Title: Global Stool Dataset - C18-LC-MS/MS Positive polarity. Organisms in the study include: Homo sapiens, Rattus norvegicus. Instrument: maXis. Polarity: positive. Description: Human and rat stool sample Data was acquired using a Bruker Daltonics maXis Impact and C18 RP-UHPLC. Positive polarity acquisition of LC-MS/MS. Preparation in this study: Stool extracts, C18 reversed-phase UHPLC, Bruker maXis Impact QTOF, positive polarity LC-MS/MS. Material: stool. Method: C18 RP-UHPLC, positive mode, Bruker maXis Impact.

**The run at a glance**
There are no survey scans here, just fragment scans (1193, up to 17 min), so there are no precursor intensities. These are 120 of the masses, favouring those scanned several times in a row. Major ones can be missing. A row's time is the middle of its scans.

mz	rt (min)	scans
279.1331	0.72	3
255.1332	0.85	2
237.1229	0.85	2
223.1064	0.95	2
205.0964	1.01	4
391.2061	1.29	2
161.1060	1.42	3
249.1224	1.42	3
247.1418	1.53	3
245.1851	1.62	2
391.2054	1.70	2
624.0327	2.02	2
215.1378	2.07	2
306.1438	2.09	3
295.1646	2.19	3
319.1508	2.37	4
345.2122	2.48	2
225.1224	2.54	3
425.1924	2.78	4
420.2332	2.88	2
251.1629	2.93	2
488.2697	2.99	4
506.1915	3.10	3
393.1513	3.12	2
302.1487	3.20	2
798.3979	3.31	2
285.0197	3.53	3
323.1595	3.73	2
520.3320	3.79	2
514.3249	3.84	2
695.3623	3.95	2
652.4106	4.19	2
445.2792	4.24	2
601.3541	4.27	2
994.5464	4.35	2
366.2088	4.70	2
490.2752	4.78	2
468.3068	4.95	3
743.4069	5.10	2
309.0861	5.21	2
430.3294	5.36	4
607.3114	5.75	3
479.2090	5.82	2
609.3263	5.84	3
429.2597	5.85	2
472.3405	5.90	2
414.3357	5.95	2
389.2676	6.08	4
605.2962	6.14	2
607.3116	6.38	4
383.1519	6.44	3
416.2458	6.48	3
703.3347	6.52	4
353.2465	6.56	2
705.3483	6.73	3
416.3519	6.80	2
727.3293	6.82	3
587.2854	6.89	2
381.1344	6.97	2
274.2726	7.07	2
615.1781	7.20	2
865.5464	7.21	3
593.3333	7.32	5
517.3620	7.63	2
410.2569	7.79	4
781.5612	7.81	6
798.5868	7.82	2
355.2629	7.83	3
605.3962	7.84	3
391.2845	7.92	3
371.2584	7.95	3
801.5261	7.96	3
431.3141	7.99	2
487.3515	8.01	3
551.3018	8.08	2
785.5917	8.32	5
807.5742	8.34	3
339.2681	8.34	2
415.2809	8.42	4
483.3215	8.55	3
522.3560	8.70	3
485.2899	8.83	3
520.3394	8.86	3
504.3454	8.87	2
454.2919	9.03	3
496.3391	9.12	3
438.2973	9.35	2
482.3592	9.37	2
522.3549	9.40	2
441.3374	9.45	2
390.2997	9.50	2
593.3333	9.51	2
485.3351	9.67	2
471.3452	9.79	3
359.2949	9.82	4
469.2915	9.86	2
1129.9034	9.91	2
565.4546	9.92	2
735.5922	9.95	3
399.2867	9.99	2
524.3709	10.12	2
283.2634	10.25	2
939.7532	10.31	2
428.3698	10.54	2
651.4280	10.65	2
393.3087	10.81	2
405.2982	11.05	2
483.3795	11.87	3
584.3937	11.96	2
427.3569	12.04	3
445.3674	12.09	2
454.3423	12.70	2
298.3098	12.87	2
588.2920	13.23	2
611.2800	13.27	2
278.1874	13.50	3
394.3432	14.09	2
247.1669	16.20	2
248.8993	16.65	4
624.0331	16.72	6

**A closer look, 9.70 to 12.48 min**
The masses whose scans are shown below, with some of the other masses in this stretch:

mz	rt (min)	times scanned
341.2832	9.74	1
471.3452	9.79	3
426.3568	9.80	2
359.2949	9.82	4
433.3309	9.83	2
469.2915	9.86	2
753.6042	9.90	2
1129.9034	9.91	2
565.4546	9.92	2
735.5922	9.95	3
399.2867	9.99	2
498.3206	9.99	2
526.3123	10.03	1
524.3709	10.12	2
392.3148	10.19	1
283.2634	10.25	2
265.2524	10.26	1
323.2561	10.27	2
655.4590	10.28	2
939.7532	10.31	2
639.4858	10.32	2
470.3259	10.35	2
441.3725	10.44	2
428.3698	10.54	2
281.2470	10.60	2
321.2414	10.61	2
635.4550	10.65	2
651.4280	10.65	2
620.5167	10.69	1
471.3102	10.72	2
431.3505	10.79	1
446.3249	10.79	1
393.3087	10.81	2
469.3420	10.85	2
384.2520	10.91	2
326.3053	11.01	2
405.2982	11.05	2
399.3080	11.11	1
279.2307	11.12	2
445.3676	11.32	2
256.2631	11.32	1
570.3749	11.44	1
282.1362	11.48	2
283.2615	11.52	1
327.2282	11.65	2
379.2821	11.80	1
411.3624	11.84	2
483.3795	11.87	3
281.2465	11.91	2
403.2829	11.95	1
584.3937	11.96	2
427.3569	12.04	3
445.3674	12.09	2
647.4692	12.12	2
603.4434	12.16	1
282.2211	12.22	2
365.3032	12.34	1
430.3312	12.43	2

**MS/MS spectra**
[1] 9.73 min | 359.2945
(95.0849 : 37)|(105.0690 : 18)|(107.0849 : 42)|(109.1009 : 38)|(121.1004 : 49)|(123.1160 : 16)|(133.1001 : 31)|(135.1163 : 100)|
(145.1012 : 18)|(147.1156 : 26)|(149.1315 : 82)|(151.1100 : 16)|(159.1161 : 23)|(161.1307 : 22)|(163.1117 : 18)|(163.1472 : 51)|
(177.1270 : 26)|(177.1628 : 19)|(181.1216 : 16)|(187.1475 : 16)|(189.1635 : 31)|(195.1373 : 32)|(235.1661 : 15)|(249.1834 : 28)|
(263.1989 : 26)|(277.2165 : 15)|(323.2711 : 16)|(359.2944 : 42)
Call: Level 2: Lithocholic acid | C24H40O3 | [M+H-H2O]+ | CC(CCC(=O)O)C1CCC2C3CCC4CC(O)CCC4(C)C3CCC12C.
Peak formulas, by exact mass:
95.0849 C7H11+
105.0690 C8H9+
107.0849 C8H11+
109.1009 C8H13+
121.1004 C9H13+
123.1160 C9H15+
133.1001 C10H13+
135.1163 C10H15+
145.1012 C11H13+
147.1156 C11H15+
149.1315 C11H17+
151.1100 C10H15O+
159.1161 C12H15+
161.1307 C12H17+
163.1117 C11H15O+
163.1472 C12H19+
177.1270 C12H17O+
177.1628 C13H21+
181.1216 C11H17O2+
187.1475 C14H19+
189.1635 C14H21+
195.1373 C12H19O2+
249.1834 C16H25O2+
263.1989 C17H27O2+ (loss of C7H12)
323.2711 C24H35+ (loss of 2 H2O)
359.2944 C24H39O2+ (precursor)

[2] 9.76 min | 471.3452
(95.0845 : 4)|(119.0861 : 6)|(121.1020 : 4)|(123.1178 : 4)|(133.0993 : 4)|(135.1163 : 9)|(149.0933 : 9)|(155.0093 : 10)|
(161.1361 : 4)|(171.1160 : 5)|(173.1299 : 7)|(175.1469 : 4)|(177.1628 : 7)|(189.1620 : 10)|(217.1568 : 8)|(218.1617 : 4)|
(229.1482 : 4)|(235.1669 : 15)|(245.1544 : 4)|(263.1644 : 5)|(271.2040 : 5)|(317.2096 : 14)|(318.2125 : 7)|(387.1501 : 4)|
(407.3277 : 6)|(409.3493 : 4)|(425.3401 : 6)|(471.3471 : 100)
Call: Formula C30H46O4, ion [M+H]+. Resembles enoxolone (CC1(C(=O)O)CCC2(C)CCC3(C)C(=CC(=O)C4C5(C)CCC(O)C(C)(C)C5CCC43C)C2C1) but not peak for peak; possibly an isomer. Could also be CC1(C(=O)O)CCC2(C)CCC3(C)C(=C2C1)CC(=O)C1C2(C)CCC(O)C(C)(C)C2CCC13C. Compound class: Prenol lipids.
Peak formulas, by exact mass:
95.0845 C7H11+
135.1163 C10H15+
175.1469 C13H19+
177.1628 C13H21+
189.1620 C14H21+
217.1568 C15H21O+
235.1669 C15H23O2+
271.2040 C19H27O+
317.2096 C20H29O3+
407.3277 C29H43O+ (loss of CH2O2 + H2O)
425.3401 C29H45O2+ (loss of CH2O2)
471.3471 C30H47O4+ (precursor)

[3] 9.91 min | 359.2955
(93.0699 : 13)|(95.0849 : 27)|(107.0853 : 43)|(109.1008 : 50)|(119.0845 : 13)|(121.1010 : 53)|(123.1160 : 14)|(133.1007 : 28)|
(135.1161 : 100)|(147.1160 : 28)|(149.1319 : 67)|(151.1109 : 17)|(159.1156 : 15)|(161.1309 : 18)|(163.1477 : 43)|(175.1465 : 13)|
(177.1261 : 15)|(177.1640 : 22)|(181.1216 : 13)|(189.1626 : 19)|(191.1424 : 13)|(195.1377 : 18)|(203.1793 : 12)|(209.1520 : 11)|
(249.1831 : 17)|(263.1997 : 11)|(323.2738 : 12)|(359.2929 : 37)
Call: Composition C24H39O2+; not identified further. Likely class: Steroids and steroid derivatives. Possibly formed in the source.
Peak formulas, by exact mass:
93.0699 C7H9+
95.0849 C7H11+
107.0853 C8H11+
109.1008 C8H13+
119.0845 C9H11+
121.1010 C9H13+
123.1160 C9H15+
133.1007 C10H13+
135.1161 C10H15+
147.1160 C11H15+
149.1319 C11H17+
151.1109 C10H15O+
159.1156 C12H15+
161.1309 C12H17+
163.1477 C12H19+
175.1465 C13H19+
177.1261 C12H17O+
181.1216 C11H17O2+
189.1626 C14H21+
191.1424 C13H19O+
195.1377 C12H19O2+
203.1793 C15H23+
209.1520 C13H21O2+
249.1831 C16H25O2+
263.1997 C17H27O2+ (loss of C7H12)
359.2929 C24H39O2+ (precursor)

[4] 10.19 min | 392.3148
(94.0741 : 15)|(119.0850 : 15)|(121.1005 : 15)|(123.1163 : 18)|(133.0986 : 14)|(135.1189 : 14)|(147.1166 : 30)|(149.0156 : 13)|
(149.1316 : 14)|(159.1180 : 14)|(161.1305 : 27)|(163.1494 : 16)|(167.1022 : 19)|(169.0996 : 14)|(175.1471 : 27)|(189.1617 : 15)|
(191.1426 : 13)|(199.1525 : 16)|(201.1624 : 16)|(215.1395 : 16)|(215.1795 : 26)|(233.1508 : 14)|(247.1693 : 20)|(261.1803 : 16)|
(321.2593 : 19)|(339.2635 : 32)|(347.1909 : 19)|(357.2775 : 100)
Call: Composition C24H42NO3+; not identified further.

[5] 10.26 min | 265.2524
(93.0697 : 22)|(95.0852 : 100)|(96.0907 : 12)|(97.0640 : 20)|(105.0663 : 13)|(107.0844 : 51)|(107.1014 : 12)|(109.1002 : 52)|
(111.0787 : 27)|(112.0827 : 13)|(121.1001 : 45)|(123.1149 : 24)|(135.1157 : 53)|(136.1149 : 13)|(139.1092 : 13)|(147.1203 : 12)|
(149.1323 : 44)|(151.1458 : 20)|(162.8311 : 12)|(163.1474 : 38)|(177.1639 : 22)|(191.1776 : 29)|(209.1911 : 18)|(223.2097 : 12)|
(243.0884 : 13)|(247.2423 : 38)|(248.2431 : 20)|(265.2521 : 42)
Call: Ion formula probably C18H33O+.
Peak formulas, by exact mass:
93.0697 C7H9+
95.0852 C7H11+
97.0640 C6H9O+
107.0844 C8H11+
109.1002 C8H13+
121.1001 C9H13+
135.1157 C10H15+
149.1323 C11H17+
163.1474 C12H19+
177.1639 C13H21+ (loss of C5H12O)
191.1776 C14H23+ (loss of C4H10O)
265.2521 C18H33O+ (precursor)

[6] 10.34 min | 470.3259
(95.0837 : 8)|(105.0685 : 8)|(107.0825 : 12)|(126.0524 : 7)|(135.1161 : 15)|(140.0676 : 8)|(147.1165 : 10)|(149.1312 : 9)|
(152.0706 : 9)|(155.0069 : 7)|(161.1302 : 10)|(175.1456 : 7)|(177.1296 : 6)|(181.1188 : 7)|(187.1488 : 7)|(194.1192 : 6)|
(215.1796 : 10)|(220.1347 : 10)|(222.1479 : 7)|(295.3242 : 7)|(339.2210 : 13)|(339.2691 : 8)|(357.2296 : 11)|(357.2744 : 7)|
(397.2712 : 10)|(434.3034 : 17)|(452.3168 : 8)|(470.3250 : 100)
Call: Ion formula probably C29H44NO4+. This scan alone may not settle the call.

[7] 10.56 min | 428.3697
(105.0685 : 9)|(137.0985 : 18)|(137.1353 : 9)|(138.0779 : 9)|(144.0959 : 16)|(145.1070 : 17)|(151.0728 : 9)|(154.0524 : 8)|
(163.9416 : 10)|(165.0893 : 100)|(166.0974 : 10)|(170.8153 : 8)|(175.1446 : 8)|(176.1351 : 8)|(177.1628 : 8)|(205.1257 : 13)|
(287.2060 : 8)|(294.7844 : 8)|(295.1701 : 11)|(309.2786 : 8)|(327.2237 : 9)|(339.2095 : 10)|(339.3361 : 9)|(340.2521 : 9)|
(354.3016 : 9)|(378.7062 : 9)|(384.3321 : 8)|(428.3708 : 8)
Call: Fragments with one fitting formula: 145.1070 C5H13N4O+, 105.0685 C8H9+. No formula scored well. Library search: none.

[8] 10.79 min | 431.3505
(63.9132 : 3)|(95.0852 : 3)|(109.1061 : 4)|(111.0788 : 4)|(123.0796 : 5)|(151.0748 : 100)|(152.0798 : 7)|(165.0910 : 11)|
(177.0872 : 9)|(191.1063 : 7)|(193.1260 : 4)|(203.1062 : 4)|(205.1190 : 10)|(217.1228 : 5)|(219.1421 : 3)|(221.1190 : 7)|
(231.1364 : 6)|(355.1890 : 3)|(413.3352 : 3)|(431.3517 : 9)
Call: Ion formula probably C28H47O3+. This scan alone may not settle the call.
Peak formulas, by exact mass:
123.0796 C8H11O+
151.0748 C9H11O2+
165.0910 C10H13O2+
191.1063 C12H15O2+
203.1062 C13H15O2+
231.1364 C15H19O2+
431.3517 C28H47O3+ (precursor)

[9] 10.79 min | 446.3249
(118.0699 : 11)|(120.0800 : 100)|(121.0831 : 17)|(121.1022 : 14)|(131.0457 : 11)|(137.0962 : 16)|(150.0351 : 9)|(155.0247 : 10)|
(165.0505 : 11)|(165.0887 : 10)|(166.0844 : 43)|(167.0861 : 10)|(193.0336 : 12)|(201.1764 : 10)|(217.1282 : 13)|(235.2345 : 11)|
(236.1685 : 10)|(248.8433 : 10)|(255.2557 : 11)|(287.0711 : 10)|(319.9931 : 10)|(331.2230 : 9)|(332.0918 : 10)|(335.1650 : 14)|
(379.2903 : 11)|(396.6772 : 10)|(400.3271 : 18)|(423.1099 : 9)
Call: Composition C27H44NO4+; not identified further.

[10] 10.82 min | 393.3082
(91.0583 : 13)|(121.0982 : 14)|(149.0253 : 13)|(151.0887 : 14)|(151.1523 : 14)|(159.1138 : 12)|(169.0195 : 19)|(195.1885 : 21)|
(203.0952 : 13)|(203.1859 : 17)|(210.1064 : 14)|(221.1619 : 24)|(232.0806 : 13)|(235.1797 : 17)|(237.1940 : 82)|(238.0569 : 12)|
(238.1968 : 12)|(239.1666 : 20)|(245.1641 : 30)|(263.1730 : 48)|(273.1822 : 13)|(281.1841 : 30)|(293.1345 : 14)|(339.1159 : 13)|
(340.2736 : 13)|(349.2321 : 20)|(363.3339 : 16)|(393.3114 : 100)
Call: Ion formula probably C23H41N2O3+. This scan alone may not settle the call.

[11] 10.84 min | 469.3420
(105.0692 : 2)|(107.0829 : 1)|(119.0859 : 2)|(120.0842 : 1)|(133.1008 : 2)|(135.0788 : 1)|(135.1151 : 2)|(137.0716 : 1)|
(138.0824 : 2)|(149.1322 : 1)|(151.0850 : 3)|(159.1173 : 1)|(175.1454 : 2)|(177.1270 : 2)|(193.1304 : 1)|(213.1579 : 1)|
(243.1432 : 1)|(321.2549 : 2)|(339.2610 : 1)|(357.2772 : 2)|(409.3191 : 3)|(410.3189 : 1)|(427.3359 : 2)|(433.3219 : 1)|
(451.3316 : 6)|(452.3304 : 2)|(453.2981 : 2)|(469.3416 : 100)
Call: Ion formula probably C29H45N2O3+.
Candidates for C29H44N2O3 [M+H]+, with the chance of each:
CC(CCC(=O)Nc1cccnc1)C1CCC2C3C(O)CC4CC(O)CCC4(C)C3CCC12C, p=0.08
CC(CC(=O)NCc1ccccn1)C1CCC2C3C(O)CC4CC(O)CCC4(C)C3CCC12C, p=0.06
CC(CCC(=O)Nc1ccccn1)C1CCC2C3C(O)CC4CC(O)CCC4(C)C3CCC12C, p=0.05
not listed, p=0.81
Peak formulas, by exact mass:
105.0692 C8H9+
119.0859 C9H11+
133.1008 C10H13+
135.0788 C9H11O+
149.1322 C11H17+
151.0850 C8H11N2O+
177.1270 C12H17O+
213.1579 C11H21N2O2+
321.2549 C24H33+
339.2610 C19H35N2O3+
357.2772 C24H37O2+
409.3191 C27H41N2O+ (loss of C2H4O2)
451.3316 C29H43N2O2+ (loss of H2O)
469.3416 C29H45N2O3+ (precursor)

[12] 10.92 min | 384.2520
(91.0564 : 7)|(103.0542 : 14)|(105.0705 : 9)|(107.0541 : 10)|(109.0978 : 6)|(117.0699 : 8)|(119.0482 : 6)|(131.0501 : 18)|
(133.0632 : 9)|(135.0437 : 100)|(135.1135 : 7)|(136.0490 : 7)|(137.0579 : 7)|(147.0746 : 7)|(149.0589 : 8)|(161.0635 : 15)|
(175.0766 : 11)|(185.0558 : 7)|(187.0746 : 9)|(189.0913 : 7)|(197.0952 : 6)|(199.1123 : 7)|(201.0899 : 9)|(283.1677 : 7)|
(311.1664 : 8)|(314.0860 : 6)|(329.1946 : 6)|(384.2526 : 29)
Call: Composition C24H34NO3+; not identified further. Likely class: Benzodioxoles.
Peak formulas, by exact mass:
103.0542 C8H7+
117.0699 C9H9+
119.0482 C8H7O+
133.0632 C9H9O+
135.0437 C8H7O2+
149.0589 C9H9O2+
187.0746 C12H11O2+
197.0952 C14H13O+
201.0899 C13H13O2+
283.1677 C19H23O2+
384.2526 C24H34NO3+ (precursor)

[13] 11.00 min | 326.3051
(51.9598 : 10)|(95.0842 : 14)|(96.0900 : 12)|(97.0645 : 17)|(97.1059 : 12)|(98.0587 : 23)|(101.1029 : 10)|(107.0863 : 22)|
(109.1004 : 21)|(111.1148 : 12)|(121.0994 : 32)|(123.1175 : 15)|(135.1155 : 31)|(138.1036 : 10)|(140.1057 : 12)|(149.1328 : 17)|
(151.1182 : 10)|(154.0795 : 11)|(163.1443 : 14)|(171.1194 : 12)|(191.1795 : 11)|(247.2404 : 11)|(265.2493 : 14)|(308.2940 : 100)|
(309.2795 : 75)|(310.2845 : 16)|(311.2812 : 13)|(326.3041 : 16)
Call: Composition C20H40NO2+; not identified further.

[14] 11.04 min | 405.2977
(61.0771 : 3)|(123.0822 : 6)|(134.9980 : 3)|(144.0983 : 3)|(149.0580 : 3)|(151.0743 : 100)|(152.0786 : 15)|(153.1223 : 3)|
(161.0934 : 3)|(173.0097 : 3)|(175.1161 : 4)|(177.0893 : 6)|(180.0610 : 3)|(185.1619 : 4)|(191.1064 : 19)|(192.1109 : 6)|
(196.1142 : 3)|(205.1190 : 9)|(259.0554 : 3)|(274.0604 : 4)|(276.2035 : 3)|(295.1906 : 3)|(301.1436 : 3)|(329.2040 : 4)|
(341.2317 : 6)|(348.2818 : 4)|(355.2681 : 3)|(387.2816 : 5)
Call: Ion formula probably C25H41O4+. This scan alone may not settle the call.
Candidates for C25H40O4 [M+H]+, with the chance of each:
11'-Carboxy-gamma-chromanol, Cc1c(O)cc2c(c1C)OC(C)(CCCC(C)CCCC(C)CCC(=O)O)CC2, p=0.15
not listed, p=0.85
Peak formulas, by exact mass:
151.0743 C9H11O2+
177.0893 C11H13O2+
191.1064 C12H15O2+

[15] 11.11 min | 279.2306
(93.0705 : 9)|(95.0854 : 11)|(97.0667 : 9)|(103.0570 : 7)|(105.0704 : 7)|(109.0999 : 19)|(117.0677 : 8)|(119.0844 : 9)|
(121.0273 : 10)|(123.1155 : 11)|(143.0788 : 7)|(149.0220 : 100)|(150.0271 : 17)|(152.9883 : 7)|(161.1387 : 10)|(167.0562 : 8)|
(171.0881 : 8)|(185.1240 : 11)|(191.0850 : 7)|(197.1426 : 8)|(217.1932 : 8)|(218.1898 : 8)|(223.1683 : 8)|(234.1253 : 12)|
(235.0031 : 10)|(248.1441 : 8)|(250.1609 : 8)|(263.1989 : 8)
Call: Ion formula probably C18H31O2+. Much of the strong signal is not assigned to this ion.

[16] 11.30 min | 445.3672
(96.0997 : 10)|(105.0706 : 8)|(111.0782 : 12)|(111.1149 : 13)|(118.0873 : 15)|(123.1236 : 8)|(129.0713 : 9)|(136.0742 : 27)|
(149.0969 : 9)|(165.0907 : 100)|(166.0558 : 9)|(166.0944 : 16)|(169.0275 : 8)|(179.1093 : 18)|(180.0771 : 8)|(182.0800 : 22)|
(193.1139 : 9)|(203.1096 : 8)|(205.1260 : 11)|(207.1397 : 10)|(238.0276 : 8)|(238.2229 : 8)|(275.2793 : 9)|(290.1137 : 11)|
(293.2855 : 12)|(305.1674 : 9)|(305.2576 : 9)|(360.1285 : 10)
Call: Ion formula probably C29H49O3+. Much of the strong signal is not assigned to this ion.

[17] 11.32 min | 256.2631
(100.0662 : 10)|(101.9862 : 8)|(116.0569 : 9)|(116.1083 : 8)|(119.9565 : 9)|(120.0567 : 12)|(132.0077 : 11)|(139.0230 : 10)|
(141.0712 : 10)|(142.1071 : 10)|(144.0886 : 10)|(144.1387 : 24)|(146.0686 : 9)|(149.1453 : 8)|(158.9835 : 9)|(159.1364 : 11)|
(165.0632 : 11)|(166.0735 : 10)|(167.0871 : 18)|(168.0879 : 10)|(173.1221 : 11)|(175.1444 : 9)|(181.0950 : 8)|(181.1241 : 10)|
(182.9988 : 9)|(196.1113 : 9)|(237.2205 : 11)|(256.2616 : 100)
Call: Ion formula probably C16H34NO+. This scan alone may not settle the call.

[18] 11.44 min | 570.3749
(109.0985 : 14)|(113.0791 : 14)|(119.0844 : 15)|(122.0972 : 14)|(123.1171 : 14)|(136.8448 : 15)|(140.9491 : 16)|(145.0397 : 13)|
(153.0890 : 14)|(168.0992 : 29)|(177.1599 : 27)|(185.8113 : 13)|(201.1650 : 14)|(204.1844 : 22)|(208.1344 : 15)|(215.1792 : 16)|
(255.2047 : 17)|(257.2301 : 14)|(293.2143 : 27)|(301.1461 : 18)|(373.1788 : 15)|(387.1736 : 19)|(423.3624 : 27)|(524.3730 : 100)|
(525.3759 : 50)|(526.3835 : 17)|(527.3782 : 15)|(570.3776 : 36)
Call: Ion formula probably C32H53NNaO6+.

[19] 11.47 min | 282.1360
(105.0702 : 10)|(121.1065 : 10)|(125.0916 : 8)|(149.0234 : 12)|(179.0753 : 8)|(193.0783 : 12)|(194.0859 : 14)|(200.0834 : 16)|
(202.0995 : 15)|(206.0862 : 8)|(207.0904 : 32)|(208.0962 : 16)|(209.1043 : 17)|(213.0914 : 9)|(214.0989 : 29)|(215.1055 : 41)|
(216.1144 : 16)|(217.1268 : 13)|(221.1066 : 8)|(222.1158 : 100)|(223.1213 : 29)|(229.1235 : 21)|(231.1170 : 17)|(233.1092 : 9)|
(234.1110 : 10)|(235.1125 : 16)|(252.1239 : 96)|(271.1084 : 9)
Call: Mass differences fit CH2O to 252.1239. Fragments with one fitting formula: 105.0702 C8H9+. No formula scored well. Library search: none.

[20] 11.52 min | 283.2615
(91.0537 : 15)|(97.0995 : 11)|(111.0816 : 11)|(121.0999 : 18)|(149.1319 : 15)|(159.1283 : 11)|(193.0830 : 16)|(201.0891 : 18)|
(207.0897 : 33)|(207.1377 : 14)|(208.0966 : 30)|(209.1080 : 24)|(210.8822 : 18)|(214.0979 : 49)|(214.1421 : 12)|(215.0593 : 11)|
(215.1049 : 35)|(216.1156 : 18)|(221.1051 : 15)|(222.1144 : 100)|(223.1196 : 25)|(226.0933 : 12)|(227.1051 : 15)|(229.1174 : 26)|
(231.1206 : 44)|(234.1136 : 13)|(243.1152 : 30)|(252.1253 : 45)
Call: Ion formula probably C18H35O2+. This scan alone may not settle the call. Much of the strong signal is not assigned to this ion.

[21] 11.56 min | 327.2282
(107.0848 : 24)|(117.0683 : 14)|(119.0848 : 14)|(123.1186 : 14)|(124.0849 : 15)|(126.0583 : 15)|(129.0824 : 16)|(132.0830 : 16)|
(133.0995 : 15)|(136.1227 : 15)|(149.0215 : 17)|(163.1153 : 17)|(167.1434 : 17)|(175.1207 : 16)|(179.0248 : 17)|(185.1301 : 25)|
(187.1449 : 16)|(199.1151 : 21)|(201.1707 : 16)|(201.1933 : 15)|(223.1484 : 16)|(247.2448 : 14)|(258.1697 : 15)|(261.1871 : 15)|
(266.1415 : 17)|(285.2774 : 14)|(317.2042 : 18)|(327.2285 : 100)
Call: Ion formula probably C20H32NaO2+.

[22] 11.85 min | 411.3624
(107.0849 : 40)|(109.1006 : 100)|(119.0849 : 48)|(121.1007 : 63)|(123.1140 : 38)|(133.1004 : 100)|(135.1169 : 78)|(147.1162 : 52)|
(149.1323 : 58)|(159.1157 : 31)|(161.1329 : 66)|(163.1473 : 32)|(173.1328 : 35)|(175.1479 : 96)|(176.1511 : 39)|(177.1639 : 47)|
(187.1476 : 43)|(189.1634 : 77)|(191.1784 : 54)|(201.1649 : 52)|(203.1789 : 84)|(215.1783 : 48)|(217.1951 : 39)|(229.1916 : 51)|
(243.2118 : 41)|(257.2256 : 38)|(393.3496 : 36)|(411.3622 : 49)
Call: Ion C29H47O+, likely [M+H]+ of C29H46O; structure open.
Candidates for C29H46O [M+H]+, with the chance of each:
CC1(C)CCC2CCC3(C)C(=CCC4C5(C)CCC(=O)C(C)(C)C5CCC43C)C2C1, p=0.29
CC1CCC2(C)CCC3(C)C(=CCC4C5(C)CCC(=O)C(C)C5CCC43C)C2C1C, p=0.03
not listed, p=0.68
Peak formulas, by exact mass:
107.0849 C8H11+
109.1006 C8H13+
119.0849 C9H11+
121.1007 C9H13+
133.1004 C10H13+
135.1169 C10H15+
147.1162 C11H15+
149.1323 C11H17+
159.1157 C12H15+
163.1473 C12H19+
175.1479 C13H19+
187.1476 C14H19+
189.1634 C14H21+
191.1784 C14H23+
203.1789 C15H23+
215.1783 C16H23+
217.1951 C16H25+
257.2256 C19H29+
393.3496 C29H45+ (loss of H2O)
411.3622 C29H47O+ (precursor)

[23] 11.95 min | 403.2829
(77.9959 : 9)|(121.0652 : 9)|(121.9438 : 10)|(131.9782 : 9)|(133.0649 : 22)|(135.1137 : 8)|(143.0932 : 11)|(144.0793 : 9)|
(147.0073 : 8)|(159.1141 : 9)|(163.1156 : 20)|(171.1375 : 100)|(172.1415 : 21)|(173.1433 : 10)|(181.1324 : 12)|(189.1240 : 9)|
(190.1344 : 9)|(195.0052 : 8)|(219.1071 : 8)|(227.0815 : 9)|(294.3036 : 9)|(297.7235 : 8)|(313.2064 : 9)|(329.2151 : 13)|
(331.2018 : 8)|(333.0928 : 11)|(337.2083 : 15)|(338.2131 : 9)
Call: Ion formula probably C25H39O4+. This scan alone may not settle the call.
Peak formulas, by exact mass:
133.0649 C9H9O+
171.1375 C10H19O2+

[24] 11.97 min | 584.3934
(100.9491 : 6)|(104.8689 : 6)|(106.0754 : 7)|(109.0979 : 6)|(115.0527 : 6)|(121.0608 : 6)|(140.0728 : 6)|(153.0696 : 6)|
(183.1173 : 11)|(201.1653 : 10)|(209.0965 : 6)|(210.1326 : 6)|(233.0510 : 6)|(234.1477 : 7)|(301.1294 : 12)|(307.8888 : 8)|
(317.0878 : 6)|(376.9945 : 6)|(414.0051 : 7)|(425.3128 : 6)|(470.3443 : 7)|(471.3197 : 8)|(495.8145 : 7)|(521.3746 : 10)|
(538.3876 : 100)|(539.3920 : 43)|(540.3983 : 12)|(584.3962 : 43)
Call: Mass differences fit CH2O2 to 538.3876. Fragments with one fitting formula: 115.0527 C9H7+. No formula scored well. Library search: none.

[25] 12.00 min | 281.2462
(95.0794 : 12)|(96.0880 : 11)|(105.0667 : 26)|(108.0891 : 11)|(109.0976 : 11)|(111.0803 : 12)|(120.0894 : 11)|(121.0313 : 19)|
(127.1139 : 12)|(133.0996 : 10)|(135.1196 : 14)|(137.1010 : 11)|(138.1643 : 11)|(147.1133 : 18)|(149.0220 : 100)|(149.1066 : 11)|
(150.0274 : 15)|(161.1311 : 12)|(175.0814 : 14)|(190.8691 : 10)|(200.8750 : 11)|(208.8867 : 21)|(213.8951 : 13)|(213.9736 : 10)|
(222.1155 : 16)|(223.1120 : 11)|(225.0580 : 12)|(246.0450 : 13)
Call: Composition C18H33O2+; not identified further. This scan alone may not settle the call. Much of the strong signal is not assigned to this ion.

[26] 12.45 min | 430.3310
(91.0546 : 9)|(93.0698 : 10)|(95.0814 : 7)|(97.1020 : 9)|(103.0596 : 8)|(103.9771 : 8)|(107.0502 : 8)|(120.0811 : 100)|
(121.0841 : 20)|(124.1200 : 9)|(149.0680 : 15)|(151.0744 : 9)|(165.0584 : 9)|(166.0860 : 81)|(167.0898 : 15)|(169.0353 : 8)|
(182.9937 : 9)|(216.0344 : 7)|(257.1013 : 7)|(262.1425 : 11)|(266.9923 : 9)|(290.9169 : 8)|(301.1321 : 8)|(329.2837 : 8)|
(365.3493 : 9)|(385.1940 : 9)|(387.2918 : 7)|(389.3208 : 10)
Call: Composition C27H44NO3+; not identified further.
Peak formulas, by exact mass:
91.0546 C7H7+
93.0698 C7H9+
120.0811 C8H10N+
151.0744 C9H11O2+
166.0860 C9H12NO2+
262.1425 C15H20NO3+
329.2837 C23H37O+

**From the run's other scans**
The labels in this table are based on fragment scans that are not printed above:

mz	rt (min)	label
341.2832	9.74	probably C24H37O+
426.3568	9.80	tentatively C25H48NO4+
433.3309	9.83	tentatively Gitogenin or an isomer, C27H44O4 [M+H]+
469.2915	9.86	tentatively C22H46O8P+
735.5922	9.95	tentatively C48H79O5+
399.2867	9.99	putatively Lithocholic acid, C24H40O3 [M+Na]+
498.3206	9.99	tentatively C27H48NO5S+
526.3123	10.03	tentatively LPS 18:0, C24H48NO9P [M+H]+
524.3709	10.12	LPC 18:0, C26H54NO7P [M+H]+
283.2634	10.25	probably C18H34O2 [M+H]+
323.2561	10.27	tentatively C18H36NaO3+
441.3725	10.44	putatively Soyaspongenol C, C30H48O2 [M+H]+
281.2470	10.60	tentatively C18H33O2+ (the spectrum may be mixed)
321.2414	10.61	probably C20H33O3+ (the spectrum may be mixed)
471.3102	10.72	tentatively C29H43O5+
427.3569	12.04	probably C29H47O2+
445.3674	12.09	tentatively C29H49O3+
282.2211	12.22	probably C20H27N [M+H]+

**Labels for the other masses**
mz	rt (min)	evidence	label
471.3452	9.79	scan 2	tentatively enoxolone or an isomer, C30H46O4 [M+H]+
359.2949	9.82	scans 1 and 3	putatively Lithocholic acid, C24H40O3 [M+H-H2O]+
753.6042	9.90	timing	probably [2M+H]+ of the molecule that gives 359.2949 (putatively Lithocholic acid)
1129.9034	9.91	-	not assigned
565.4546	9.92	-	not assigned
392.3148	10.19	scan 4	probably C24H42NO3+
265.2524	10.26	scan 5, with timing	probably [M+H-H2O]+ of the molecule that gives 283.2634 (C18H34O2)
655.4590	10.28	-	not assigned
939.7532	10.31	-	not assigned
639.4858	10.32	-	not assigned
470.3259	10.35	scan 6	tentatively C29H44NO4+
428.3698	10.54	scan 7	not assigned
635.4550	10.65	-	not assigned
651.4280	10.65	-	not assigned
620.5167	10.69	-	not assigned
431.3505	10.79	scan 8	tentatively C28H47O3+
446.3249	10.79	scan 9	probably C27H44NO4+
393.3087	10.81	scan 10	tentatively C23H41N2O3+
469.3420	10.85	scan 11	tentatively C29H45N2O3+
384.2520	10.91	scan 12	C24H34NO3+
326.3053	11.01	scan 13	probably C20H40NO2+
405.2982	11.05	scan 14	tentatively C25H41O4+
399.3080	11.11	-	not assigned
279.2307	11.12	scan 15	tentatively C18H31O2+ (the spectrum may be mixed)
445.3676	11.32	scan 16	tentatively C29H49O3+ (the spectrum may be mixed)
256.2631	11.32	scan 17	tentatively C16H34NO+
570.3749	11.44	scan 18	tentatively C32H53NNaO6+
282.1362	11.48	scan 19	not assigned
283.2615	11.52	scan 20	tentatively C18H35O2+ (the spectrum may be mixed)
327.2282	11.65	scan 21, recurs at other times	tentatively C20H32NaO2+ (perhaps background, or a peak's tail)
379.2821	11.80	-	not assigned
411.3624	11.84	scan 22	probably C29H46O [M+H]+
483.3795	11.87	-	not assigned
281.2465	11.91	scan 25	probably C18H33O2+ (the spectrum may be mixed)
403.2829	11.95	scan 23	tentatively C25H39O4+
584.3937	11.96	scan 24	not assigned
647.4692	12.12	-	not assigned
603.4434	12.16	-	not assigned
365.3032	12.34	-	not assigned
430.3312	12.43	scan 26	C27H44NO3+

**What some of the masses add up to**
- At 9.82 min, 2 masses probably come from one molecule, putatively Lithocholic acid (C24H40O3): 359.2949 [M+H-H2O]+ and 753.6042 [2M+H]+.
- At 10.25 min, 2 masses probably come from one molecule, C18H34O2: 283.2634 [M+H]+ and 265.2524 [M+H-H2O]+.